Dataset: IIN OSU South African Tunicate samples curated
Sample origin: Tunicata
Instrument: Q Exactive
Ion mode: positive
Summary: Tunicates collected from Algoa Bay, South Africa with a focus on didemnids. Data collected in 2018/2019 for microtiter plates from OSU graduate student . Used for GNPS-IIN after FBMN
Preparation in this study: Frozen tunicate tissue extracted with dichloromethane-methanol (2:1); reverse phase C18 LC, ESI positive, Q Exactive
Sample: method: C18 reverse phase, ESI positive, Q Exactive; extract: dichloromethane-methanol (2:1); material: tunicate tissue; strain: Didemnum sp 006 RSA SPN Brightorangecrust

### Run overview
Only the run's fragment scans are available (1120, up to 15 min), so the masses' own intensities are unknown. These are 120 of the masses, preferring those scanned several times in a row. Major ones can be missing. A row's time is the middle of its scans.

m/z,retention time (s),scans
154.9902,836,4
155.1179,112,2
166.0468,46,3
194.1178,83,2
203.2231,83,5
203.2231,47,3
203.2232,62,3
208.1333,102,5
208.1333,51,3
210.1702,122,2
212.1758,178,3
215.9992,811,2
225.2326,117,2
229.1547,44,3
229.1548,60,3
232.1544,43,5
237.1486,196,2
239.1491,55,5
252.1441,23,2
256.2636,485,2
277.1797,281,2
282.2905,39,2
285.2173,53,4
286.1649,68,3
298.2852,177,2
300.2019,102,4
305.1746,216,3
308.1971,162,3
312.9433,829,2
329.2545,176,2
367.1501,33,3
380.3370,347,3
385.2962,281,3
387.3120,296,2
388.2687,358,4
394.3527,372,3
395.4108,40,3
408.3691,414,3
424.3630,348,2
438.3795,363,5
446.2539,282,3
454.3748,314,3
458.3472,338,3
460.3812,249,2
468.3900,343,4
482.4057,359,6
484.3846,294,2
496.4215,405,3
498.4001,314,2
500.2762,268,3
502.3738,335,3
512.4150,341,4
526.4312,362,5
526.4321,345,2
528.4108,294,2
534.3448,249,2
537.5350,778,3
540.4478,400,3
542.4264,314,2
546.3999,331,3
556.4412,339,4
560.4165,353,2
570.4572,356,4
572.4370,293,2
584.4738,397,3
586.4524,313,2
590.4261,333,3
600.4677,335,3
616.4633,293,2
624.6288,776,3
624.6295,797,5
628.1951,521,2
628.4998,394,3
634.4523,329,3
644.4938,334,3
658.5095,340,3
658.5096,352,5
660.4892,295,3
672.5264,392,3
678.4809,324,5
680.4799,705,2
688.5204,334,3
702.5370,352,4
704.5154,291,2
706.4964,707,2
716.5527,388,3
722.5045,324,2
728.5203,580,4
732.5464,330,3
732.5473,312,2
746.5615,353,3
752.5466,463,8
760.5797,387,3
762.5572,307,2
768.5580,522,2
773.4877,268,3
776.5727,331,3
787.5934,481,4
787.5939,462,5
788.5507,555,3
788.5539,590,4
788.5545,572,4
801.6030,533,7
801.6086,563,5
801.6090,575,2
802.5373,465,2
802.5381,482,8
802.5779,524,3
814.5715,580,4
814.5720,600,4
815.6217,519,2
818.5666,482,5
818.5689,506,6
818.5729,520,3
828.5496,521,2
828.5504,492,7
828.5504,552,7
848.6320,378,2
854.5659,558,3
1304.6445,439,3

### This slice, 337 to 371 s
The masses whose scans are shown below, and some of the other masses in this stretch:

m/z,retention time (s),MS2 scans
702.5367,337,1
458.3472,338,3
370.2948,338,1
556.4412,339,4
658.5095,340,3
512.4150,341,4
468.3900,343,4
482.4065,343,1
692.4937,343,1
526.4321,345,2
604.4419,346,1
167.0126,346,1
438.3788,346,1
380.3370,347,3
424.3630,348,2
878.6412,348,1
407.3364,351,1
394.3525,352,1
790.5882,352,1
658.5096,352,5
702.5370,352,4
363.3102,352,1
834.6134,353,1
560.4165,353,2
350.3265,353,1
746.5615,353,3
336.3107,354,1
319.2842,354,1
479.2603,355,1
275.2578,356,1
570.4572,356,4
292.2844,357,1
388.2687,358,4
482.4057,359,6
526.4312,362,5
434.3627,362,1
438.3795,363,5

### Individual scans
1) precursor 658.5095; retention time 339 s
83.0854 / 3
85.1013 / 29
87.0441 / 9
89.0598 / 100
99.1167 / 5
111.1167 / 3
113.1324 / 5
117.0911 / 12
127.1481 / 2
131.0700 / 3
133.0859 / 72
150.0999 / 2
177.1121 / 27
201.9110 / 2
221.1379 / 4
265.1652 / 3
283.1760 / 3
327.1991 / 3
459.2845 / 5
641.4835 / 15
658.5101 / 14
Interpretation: Ion C33H72NO11+, likely [M+NH4]+ of C33H68O11; structure open. Class: Organooxygen compounds.
Peaks:
- 658.5101: precursor
- 641.4835: C33H69O11+ (NH3 lost)
- 221.1379: C10H21O5+
- 177.1121: C8H17O4+
- 133.0859: C6H13O3+
- 117.0911: C6H13O2+
- 113.1324: C8H17+
- 99.1167: C7H15+
- 89.0598: C4H9O2+
- 87.0441: C4H7O2+
- 85.1013: C6H13+
Ranked candidates for C33H68O11 [M+NH4]+:
- C13-Alcohol-10-ethoxylate, CCCCCCCCCCCCCOCCOCCOCCOCCOCCOCCOCCOCCOCCOCCO 0.22
- CCCCCCCCCCCC(C)OCCOCCOCCOCCOCCOCCOCCOCCOCCOCCO 0.20
- CC(C)CCCCCCCCCCOCCOCCOCCOCCOCCOCCOCCOCCOCCOCCO 0.05
- other 0.53

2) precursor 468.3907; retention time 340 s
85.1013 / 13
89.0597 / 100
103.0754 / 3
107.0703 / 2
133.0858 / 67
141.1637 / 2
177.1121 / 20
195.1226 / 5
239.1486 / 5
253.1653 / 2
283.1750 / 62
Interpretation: Ion C24H54NO7+, likely [M+NH4]+ of C24H50O7; structure open. Class: Organooxygen compounds.
Peaks:
- 283.1750: C12H27O7+ (C12H27N lost)
- 239.1486: C10H23O6+
- 195.1226: C8H19O5+
- 85.1013: C6H13+
Ranked candidates for C24H50O7 [M+NH4]+:
- Hexaethylene glycol monododecyl ether, CCCCCCCCCCCCOCCOCCOCCOCCOCCOCCO 0.38
- CCCCCCCCCCC(C)OCCOCCOCCOCCOCCOCCO (in silico) 0.05
- other 0.57

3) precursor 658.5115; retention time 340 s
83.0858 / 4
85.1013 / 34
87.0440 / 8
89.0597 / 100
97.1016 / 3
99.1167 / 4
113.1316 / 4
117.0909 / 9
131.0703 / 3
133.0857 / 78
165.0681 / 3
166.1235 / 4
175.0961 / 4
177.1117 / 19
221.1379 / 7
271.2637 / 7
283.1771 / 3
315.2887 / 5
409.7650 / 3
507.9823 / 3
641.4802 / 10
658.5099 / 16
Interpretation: Tentatively C13-Alcohol-10-ethoxylate, CCCCCCCCCCCCCOCCOCCOCCOCCOCCOCCOCCOCCOCCOCCO or a related isomer (C33H68O11, [M+NH4]+). Class: Organooxygen compounds.
Peaks:
- 658.5099: precursor
- 641.4802: C33H69O11+ (NH3 lost)
- 315.2887: C19H39O3+
- 271.2637: C17H35O2+
- 221.1379: C10H21O5+
- 177.1117: C8H17O4+
- 133.0857: C6H13O3+
- 117.0909: C6H13O2+
- 113.1316: C8H17+
- 89.0597: C4H9O2+
- 87.0440: C4H7O2+
- 85.1013: C6H13+
- 83.0858: C6H11+
Ranked candidates for C33H68O11 [M+NH4]+:
- C13-Alcohol-10-ethoxylate, CCCCCCCCCCCCCOCCOCCOCCOCCOCCOCCOCCOCCOCCOCCO 0.41
- CC(C)CCCCCCCCCCOCCOCCOCCOCCOCCOCCOCCOCCOCCOCCO 0.05
- other 0.54

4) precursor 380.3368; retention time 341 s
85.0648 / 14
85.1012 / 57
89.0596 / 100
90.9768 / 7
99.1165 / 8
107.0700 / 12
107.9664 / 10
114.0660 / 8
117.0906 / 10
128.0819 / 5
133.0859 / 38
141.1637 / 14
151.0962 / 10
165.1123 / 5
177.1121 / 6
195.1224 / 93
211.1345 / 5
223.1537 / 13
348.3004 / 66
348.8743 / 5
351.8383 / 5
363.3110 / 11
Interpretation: Tentatively 3,6,9,12-Tetraoxatetracosan-1-ol, CCCCCCCCCCCCOCCOCCOCCOCCO or a related isomer (C20H42O5, [M+NH4]+). Class: Organooxygen compounds. This scan alone may not settle the call.
Peaks:
- 363.3110: C20H43O5+ (NH3 lost)
- 223.1537: C10H23O5+ (C10H23N lost)
- 195.1224: C8H19O5+ (C12H27N lost)
- 165.1123: C7H17O4+
- 151.0962: C6H15O4+
- 141.1637: C10H21+
- 117.0906: C6H13O2+
- 107.0700: C4H11O3+
- 99.1165: C7H15+
- 85.1012: C6H13+
- 85.0648: C5H9O+

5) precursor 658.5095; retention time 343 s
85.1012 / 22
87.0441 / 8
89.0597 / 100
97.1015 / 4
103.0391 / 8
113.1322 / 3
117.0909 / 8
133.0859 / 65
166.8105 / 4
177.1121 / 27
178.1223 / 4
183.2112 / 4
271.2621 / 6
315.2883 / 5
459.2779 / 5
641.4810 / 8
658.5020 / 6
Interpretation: Tentatively C13-Alcohol-10-ethoxylate, CCCCCCCCCCCCCOCCOCCOCCOCCOCCOCCOCCOCCOCCOCCO or a related isomer (C33H68O11, [M+NH4]+). Class: Organooxygen compounds.
Peaks:
- 641.4810: C33H69O11+ (NH3 lost)
- 459.2779: C20H43O11+ (C13H29N lost)
- 315.2883: C19H39O3+
- 271.2621: C17H35O2+
- 183.2112: C13H27+
- 177.1121: C8H17O4+
- 133.0859: C6H13O3+
- 117.0909: C6H13O2+
- 103.0391: C4H7O3+
- 97.1015: C7H13+
- 89.0597: C4H9O2+
- 87.0441: C4H7O2+
- 85.1012: C6H13+
Ranked candidates for C33H68O11 [M+NH4]+:
- C13-Alcohol-10-ethoxylate, CCCCCCCCCCCCCOCCOCCOCCOCCOCCOCCOCCOCCOCCOCCO 0.41
- CC(C)CCCCCCCCCCOCCOCCOCCOCCOCCOCCOCCOCCOCCOCCO 0.05
- other 0.54

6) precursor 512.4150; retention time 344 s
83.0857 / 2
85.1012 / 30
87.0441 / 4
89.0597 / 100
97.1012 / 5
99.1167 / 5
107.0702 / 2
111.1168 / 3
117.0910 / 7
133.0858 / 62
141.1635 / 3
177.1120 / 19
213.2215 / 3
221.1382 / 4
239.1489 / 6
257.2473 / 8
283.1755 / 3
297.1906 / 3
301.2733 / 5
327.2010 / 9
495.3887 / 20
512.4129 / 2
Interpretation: Likely Dodecylheptaglycol, CCCCCCCCCCCCOCCOCCOCCOCCOCCOCCOCCO or a close isomer (C26H54O8, [M+NH4]+). Class: Organooxygen compounds.
Peaks:
- 512.4129: precursor
- 495.3887: C26H55O8+ (NH3 lost)
- 327.2010: C14H31O8+ (C12H27N lost)
- 257.2473: C16H33O2+
- 239.1489: C10H23O6+
- 177.1120: C8H17O4+
- 133.0858: C6H13O3+
- 117.0910: C6H13O2+
- 99.1167: C7H15+
- 97.1012: C7H13+
- 89.0597: C4H9O2+
- 87.0441: C4H7O2+
- 85.1012: C6H13+

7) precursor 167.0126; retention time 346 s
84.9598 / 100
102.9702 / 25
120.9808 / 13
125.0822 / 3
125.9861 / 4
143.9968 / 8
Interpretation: Reads as inorganic or metal-containing ion.

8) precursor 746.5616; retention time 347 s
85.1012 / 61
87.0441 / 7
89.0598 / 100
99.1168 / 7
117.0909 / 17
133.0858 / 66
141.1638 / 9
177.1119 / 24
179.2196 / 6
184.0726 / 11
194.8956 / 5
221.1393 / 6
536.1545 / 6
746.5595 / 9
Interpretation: Ion C37H80NO13+, likely [M+NH4]+ of C37H76O13; structure open.
Peaks:
- 746.5595: precursor
- 221.1393: C10H21O5+
- 177.1119: C8H17O4+
- 141.1638: C10H21+
- 133.0858: C6H13O3+
- 117.0909: C6H13O2+
- 99.1168: C7H15+
- 89.0598: C4H9O2+
- 87.0441: C4H7O2+
- 85.1012: C6H13+
Ranked candidates for C37H76O13 [M+NH4]+:
- CCCCCCCCCCCCCOCCOCCOCCOCCOCCOCCOCCOCCOCCOCCOCCOCCO 0.37
- CC(C)CCCCCCCCCCOCCOCCOCCOCCOCCOCCOCCOCCOCCOCCOCCOCCO 0.04
- other 0.59

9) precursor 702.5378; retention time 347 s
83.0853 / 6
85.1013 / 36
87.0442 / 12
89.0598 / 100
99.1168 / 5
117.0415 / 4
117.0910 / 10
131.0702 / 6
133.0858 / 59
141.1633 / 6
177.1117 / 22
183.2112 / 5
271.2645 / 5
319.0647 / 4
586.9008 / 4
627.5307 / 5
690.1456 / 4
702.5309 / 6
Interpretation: Ion C35H76NO12+, likely [M+NH4]+ of C35H72O12; structure open.
Peaks:
- 702.5309: precursor
- 271.2645: C17H35O2+
- 183.2112: C13H27+
- 177.1117: C8H17O4+
- 141.1633: C10H21+
- 133.0858: C6H13O3+
- 131.0702: C6H11O3+
- 117.0910: C6H13O2+
- 99.1168: C7H15+
- 89.0598: C4H9O2+
- 87.0442: C4H7O2+
- 85.1013: C6H13+
- 83.0853: C6H11+
Ranked candidates for C35H72O12 [M+NH4]+:
- CCCCCCCCCCCCCOCCOCCOCCOCCOCCOCCOCCOCCOCCOCCOCCO 0.47
- CC(C)CCCCCCCCCCOCCOCCOCCOCCOCCOCCOCCOCCOCCOCCOCCO 0.04
- other 0.49

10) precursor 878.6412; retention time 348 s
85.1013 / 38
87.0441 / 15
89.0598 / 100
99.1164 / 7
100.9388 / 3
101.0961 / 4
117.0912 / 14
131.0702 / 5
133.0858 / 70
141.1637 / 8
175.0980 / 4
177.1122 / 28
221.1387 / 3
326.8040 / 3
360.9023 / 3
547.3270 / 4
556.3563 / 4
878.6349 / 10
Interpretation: Tentatively CCCCCCCCCCCCCOCCOCCOCCOCCOCCOCCOCCOCCOCCOCCOCCOCCOCCOCCOCCO or a related isomer (C43H88O16, [M+NH4]+). Class: Organooxygen compounds.
Peaks:
- 878.6349: precursor
- 177.1122: C8H17O4+
- 141.1637: C10H21+
- 133.0858: C6H13O3+
- 131.0702: C6H11O3+
- 117.0912: C6H13O2+
- 99.1164: C7H15+
- 89.0598: C4H9O2+
- 87.0441: C4H7O2+
- 85.1013: C6H13+
Ranked candidates for C43H88O16 [M+NH4]+:
- CCCCCCCCCCCCCOCCOCCOCCOCCOCCOCCOCCOCCOCCOCCOCCOCCOCCOCCOCCO 0.15
- other 0.85

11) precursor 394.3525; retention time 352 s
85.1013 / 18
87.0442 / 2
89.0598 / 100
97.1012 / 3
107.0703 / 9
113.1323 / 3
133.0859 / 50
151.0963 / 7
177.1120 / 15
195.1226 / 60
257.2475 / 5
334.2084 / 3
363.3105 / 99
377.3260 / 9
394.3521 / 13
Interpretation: Ion C21H48NO5+, likely [M+NH4]+ of C21H44O5; structure open. Class: Organooxygen compounds. This scan alone may not settle the call.
Peaks:
- 394.3521: precursor
- 377.3260: C21H45O5+ (NH3 lost)
- 363.3105: C20H43O5+ (CH5N lost)
- 195.1226: C8H19O5+ (C13H29N lost)
- 151.0963: C6H15O4+
- 107.0703: C4H11O3+
- 85.1013: C6H13+
Ranked candidates for C21H44O5 [M+NH4]+:
- 2-[2-[2-(2-tridecoxyethoxy)ethoxy]ethoxy]ethanol, CCCCCCCCCCCCCOCCOCCOCCOCCO 0.12
- 2-[2-[2-(2-tridecan-7-yloxyethoxy)ethoxy]ethoxy]ethanol, CCCCCCC(CCCCCC)OCCOCCOCCOCCO 0.06
- CCCCCCCCCCCC(C)OCCOCCOCCOCCO (in silico) 0.04
- other 0.78

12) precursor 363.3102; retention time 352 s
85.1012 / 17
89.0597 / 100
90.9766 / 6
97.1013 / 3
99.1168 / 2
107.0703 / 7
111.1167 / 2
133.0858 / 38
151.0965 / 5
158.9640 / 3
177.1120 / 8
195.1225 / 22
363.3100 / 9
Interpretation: The ion is C20H43O5+. Class: Organooxygen compounds.
Peaks:
- 363.3100: precursor
- 195.1225: C8H19O5+ (C12H24 lost)
- 151.0965: C6H15O4+
- 107.0703: C4H11O3+
- 85.1012: C6H13+

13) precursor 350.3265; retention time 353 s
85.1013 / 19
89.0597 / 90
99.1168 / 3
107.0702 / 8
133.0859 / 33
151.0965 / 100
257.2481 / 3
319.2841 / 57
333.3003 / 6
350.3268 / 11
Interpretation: Likely 2-[2-(2-tridecoxyethoxy)ethoxy]ethanol, CCCCCCCCCCCCCOCCOCCOCCO or a close isomer (C19H40O4, [M+NH4]+). Class: Organooxygen compounds.
Peaks:
- 350.3268: precursor
- 333.3003: C19H41O4+ (NH3 lost)
- 319.2841: C18H39O4+ (CH5N lost)
- 151.0965: C6H15O4+ (C13H29N lost)
- 107.0702: C4H11O3+
- 85.1013: C6H13+

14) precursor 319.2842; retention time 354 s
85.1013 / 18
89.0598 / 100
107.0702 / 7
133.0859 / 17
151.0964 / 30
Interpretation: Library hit: Triethylene Glycol Monododecyl Ether; C18H38O4; [M+H]+; CCCCCCCCCCCCOCCOCCOCCO. Chain, branch and double-bond positions are not determined.
Peaks:
- 151.0964: C6H15O4+ (C12H24 lost)
- 107.0702: C4H11O3+
- 85.1013: C6H13+

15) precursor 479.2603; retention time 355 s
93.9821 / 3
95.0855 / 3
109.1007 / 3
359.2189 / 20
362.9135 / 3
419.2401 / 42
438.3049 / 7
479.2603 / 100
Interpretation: Ion C24H40NaO8+, likely [M+Na]+ of C24H40O8; structure open. Class: Prenol lipids.
Peaks:
- 479.2603: precursor
- 419.2401: C22H36NaO6+ (C2H4O2 lost)
- 359.2189: C20H32NaO4+ (C4H8O4 lost)
- 109.1007: C8H13+
- 95.0855: C7H11+

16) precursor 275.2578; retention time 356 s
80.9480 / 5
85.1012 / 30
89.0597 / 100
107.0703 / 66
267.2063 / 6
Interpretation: Likely 2-(2-dodecoxyethoxy)ethanol, CCCCCCCCCCCCOCCOCCO or a close isomer (C16H34O3, [M+H]+). Class: Organooxygen compounds.
Peaks:
- 107.0703: C4H11O3+ (C12H24 lost)
- 85.1012: C6H13+ (C10H22O3 lost)

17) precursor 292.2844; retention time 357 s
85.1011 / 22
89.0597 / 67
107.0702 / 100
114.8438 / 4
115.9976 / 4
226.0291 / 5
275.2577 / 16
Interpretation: Appears at about the same time as scan 16, and together they fit one molecule, C16H34O3, as [M+H]+ there and [M+NH4]+ here. Tentatively 2-(2-dodecoxyethoxy)ethanol, CCCCCCCCCCCCOCCOCCO or a related isomer (C16H34O3, [M+NH4]+). Class: Organooxygen compounds.
Peaks:
- 275.2577: C16H35O3+ (NH3 lost)
- 107.0702: C4H11O3+ (C12H27N lost)
- 85.1011: C6H13+

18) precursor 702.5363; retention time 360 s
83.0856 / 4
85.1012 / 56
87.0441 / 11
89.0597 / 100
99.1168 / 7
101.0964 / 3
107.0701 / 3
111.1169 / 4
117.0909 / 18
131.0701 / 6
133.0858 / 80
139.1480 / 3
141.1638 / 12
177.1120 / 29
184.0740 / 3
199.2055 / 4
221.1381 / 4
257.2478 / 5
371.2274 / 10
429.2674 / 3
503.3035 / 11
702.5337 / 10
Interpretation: Ion C35H76NO12+, likely [M+NH4]+ of C35H72O12; structure open.
Peaks:
- 702.5337: precursor
- 503.3035: C22H47O12+ (C13H29N lost)
- 371.2274: C16H35O9+
- 257.2478: C16H33O2+
- 221.1381: C10H21O5+
- 199.2055: C13H27O+
- 177.1120: C8H17O4+
- 141.1638: C10H21+
- 133.0858: C6H13O3+
- 131.0701: C6H11O3+
- 117.0909: C6H13O2+
- 99.1168: C7H15+
- 89.0597: C4H9O2+
- 87.0441: C4H7O2+
- 85.1012: C6H13+
Ranked candidates for C35H72O12 [M+NH4]+:
- CCCCCCCCCCCCCOCCOCCOCCOCCOCCOCCOCCOCCOCCOCCOCCO 0.47
- CC(C)CCCCCCCCCCOCCOCCOCCOCCOCCOCCOCCOCCOCCOCCOCCO 0.04
- other 0.49

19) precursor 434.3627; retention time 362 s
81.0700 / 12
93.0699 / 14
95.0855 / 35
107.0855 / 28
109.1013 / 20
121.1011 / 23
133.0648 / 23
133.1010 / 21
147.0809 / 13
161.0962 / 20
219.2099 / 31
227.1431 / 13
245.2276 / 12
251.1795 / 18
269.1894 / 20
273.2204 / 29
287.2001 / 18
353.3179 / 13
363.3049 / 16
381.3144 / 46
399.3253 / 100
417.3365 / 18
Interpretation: The ion is C27H48NO3+.
Peaks:
- 417.3365: C27H45O3+ (NH3 lost)
- 399.3253: C27H43O2+ (H2O + NH3 lost)
- 381.3144: C27H41O+ (2 H2O + NH3 lost)
- 363.3049: C27H39+
- 273.2204: C19H29O+ (C8H19NO2 lost)
- 245.2276: C18H29+ (C9H19NO3 lost)
- 227.1431: C16H19O+
- 219.2099: C16H27+
- 161.0962: C11H13O+
- 147.0809: C10H11O+
- 133.1010: C10H13+
- 133.0648: C9H9O+
- 121.1011: C9H13+
- 109.1013: C8H13+
- 107.0855: C8H11+
- 95.0855: C7H11+
- 93.0699: C7H9+
- 81.0700: C6H9+

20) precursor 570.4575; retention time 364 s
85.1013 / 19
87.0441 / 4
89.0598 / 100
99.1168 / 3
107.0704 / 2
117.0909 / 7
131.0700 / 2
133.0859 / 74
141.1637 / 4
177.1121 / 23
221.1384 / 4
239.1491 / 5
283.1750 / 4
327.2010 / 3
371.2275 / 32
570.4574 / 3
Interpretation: Ion C29H64NO9+, likely [M+NH4]+ of C29H60O9; structure open. Class: Organooxygen compounds.
Peaks:
- 570.4574: precursor
- 371.2275: C16H35O9+ (C13H29N lost)
- 239.1491: C10H23O6+
- 177.1121: C8H17O4+
- 133.0859: C6H13O3+
- 117.0909: C6H13O2+
- 89.0598: C4H9O2+
- 87.0441: C4H7O2+
- 85.1013: C6H13+
Ranked candidates for C29H60O9 [M+NH4]+:
- CCCCCCCCCCCC(C)OCCOCCOCCOCCOCCOCCOCCOCCO 0.26
- CCCCCCCCCCCCCOCCOCCOCCOCCOCCOCCOCCOCCO 0.14
- CCCCCCCCCCC(CC)OCCOCCOCCOCCOCCOCCOCCOCCO (in silico) 0.04
- CCCCCCC(CCCCCC)OCCOCCOCCOCCOCCOCCOCCOCCO (in silico) 0.03
- other 0.53

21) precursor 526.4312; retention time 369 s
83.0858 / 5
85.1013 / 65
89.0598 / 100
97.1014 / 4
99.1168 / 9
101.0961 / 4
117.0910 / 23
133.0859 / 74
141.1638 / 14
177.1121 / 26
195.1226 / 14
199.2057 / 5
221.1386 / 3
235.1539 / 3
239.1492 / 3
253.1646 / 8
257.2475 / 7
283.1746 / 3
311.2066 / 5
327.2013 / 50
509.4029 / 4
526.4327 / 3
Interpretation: Ion C27H60NO8+, likely [M+NH4]+ of C27H56O8; structure open. Class: Organooxygen compounds.
Peaks:
- 526.4327: precursor
- 509.4029: C27H57O8+ (NH3 lost)
- 327.2013: C14H31O8+ (C13H29N lost)
- 311.2066: C14H31O7+
- 257.2475: C16H33O2+
- 253.1646: C11H25O6+
- 199.2057: C13H27O+
- 195.1226: C8H19O5+
- 141.1638: C10H21+
- 117.0910: C6H13O2+
- 99.1168: C7H15+
- 85.1013: C6H13+
- 83.0858: C6H11+
Ranked candidates for C27H56O8 [M+NH4]+:
- CCCCCCCCCCCCCOCCOCCOCCOCCOCCOCCOCCO 0.19
- CCCCCCCCCCCC(C)OCCOCCOCCOCCOCCOCCOCCO (in silico) 0.10
- other 0.71

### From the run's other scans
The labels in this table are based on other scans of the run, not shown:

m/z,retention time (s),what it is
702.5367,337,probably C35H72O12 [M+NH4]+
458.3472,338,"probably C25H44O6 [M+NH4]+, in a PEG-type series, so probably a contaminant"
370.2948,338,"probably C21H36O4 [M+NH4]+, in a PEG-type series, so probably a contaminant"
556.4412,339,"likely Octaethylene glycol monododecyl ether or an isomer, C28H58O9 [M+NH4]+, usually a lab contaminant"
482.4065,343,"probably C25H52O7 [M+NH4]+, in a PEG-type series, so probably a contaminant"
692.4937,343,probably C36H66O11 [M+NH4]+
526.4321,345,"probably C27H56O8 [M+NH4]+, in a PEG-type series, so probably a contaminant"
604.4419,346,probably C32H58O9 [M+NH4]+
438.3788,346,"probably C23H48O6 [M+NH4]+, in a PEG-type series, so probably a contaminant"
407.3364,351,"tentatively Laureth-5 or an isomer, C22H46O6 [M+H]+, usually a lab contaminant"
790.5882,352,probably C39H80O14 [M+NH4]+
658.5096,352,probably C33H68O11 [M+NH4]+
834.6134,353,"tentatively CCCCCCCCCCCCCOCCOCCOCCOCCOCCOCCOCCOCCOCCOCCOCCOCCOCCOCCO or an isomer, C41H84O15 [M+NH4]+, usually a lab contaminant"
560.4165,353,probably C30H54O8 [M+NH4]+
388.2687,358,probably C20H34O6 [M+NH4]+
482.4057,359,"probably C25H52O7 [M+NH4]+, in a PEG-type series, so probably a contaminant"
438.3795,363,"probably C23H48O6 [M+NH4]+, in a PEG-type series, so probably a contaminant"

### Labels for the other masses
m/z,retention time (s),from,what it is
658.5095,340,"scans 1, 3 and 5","tentatively C13-Alcohol-10-ethoxylate or an isomer, C33H68O11 [M+NH4]+, usually a lab contaminant"
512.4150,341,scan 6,"likely Dodecylheptaglycol or an isomer, C26H54O8 [M+NH4]+, usually a lab contaminant"
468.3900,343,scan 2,"probably C24H50O7 [M+NH4]+, in a PEG-type series, so probably a contaminant"
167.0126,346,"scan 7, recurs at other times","probably an inorganic or metal-containing ion (perhaps background, or a peak's tail)"
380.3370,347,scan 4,"tentatively 3,6,9,12-Tetraoxatetracosan-1-ol or an isomer, C20H42O5 [M+NH4]+, usually a lab contaminant"
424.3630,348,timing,"probably [M+NH4]+ of the molecule that gives 407.3364 (tentatively Laureth-5 or an isomer), usually a lab contaminant"
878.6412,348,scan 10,"tentatively CCCCCCCCCCCCCOCCOCCOCCOCCOCCOCCOCCOCCOCCOCCOCCOCCOCCOCCOCCO or an isomer, C43H88O16 [M+NH4]+, usually a lab contaminant"
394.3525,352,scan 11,"probably C21H44O5 [M+NH4]+, in a PEG-type series, so probably a contaminant"
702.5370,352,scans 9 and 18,probably C35H72O12 [M+NH4]+
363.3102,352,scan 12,C20H43O5+
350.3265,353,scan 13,"likely 2-[2-(2-tridecoxyethoxy)ethoxy]ethanol or an isomer, C19H40O4 [M+NH4]+, usually a lab contaminant"
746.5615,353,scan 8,probably C37H76O13 [M+NH4]+
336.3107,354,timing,"probably [M+NH4]+ of the molecule that gives 319.2842 (putatively Triethylene Glycol Monododecyl Ether or an isomer), usually a lab contaminant"
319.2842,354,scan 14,"putatively Triethylene Glycol Monododecyl Ether or an isomer, C18H38O4 [M+H]+, usually a lab contaminant"
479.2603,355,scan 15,probably C24H40O8 [M+Na]+
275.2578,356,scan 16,"likely 2-(2-dodecoxyethoxy)ethanol or an isomer, C16H34O3 [M+H]+, usually a lab contaminant"
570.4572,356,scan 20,"probably C29H60O9 [M+NH4]+, in a PEG-type series, so probably a contaminant"
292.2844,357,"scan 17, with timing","probably [M+NH4]+ of the molecule that gives 275.2578 (likely 2-(2-dodecoxyethoxy)ethanol or an isomer), usually a lab contaminant"
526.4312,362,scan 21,"probably C27H56O8 [M+NH4]+, in a PEG-type series, so probably a contaminant"
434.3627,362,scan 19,C27H48NO3+

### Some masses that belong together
- At 351 s, 2 masses probably come from one molecule, tentatively Laureth-5 or an isomer (C22H46O6), usually a lab contaminant: 407.3364 [M+H]+ and 424.3630 [M+NH4]+.
- At 354 s, 2 masses probably come from one molecule, putatively Triethylene Glycol Monododecyl Ether or an isomer (C18H38O4), usually a lab contaminant: 319.2842 [M+H]+ and 336.3107 [M+NH4]+.
- At 356 s, 2 masses probably come from one molecule, likely 2-(2-dodecoxyethoxy)ethanol or an isomer (C16H34O3), usually a lab contaminant: 275.2578 [M+H]+ and 292.2844 [M+NH4]+.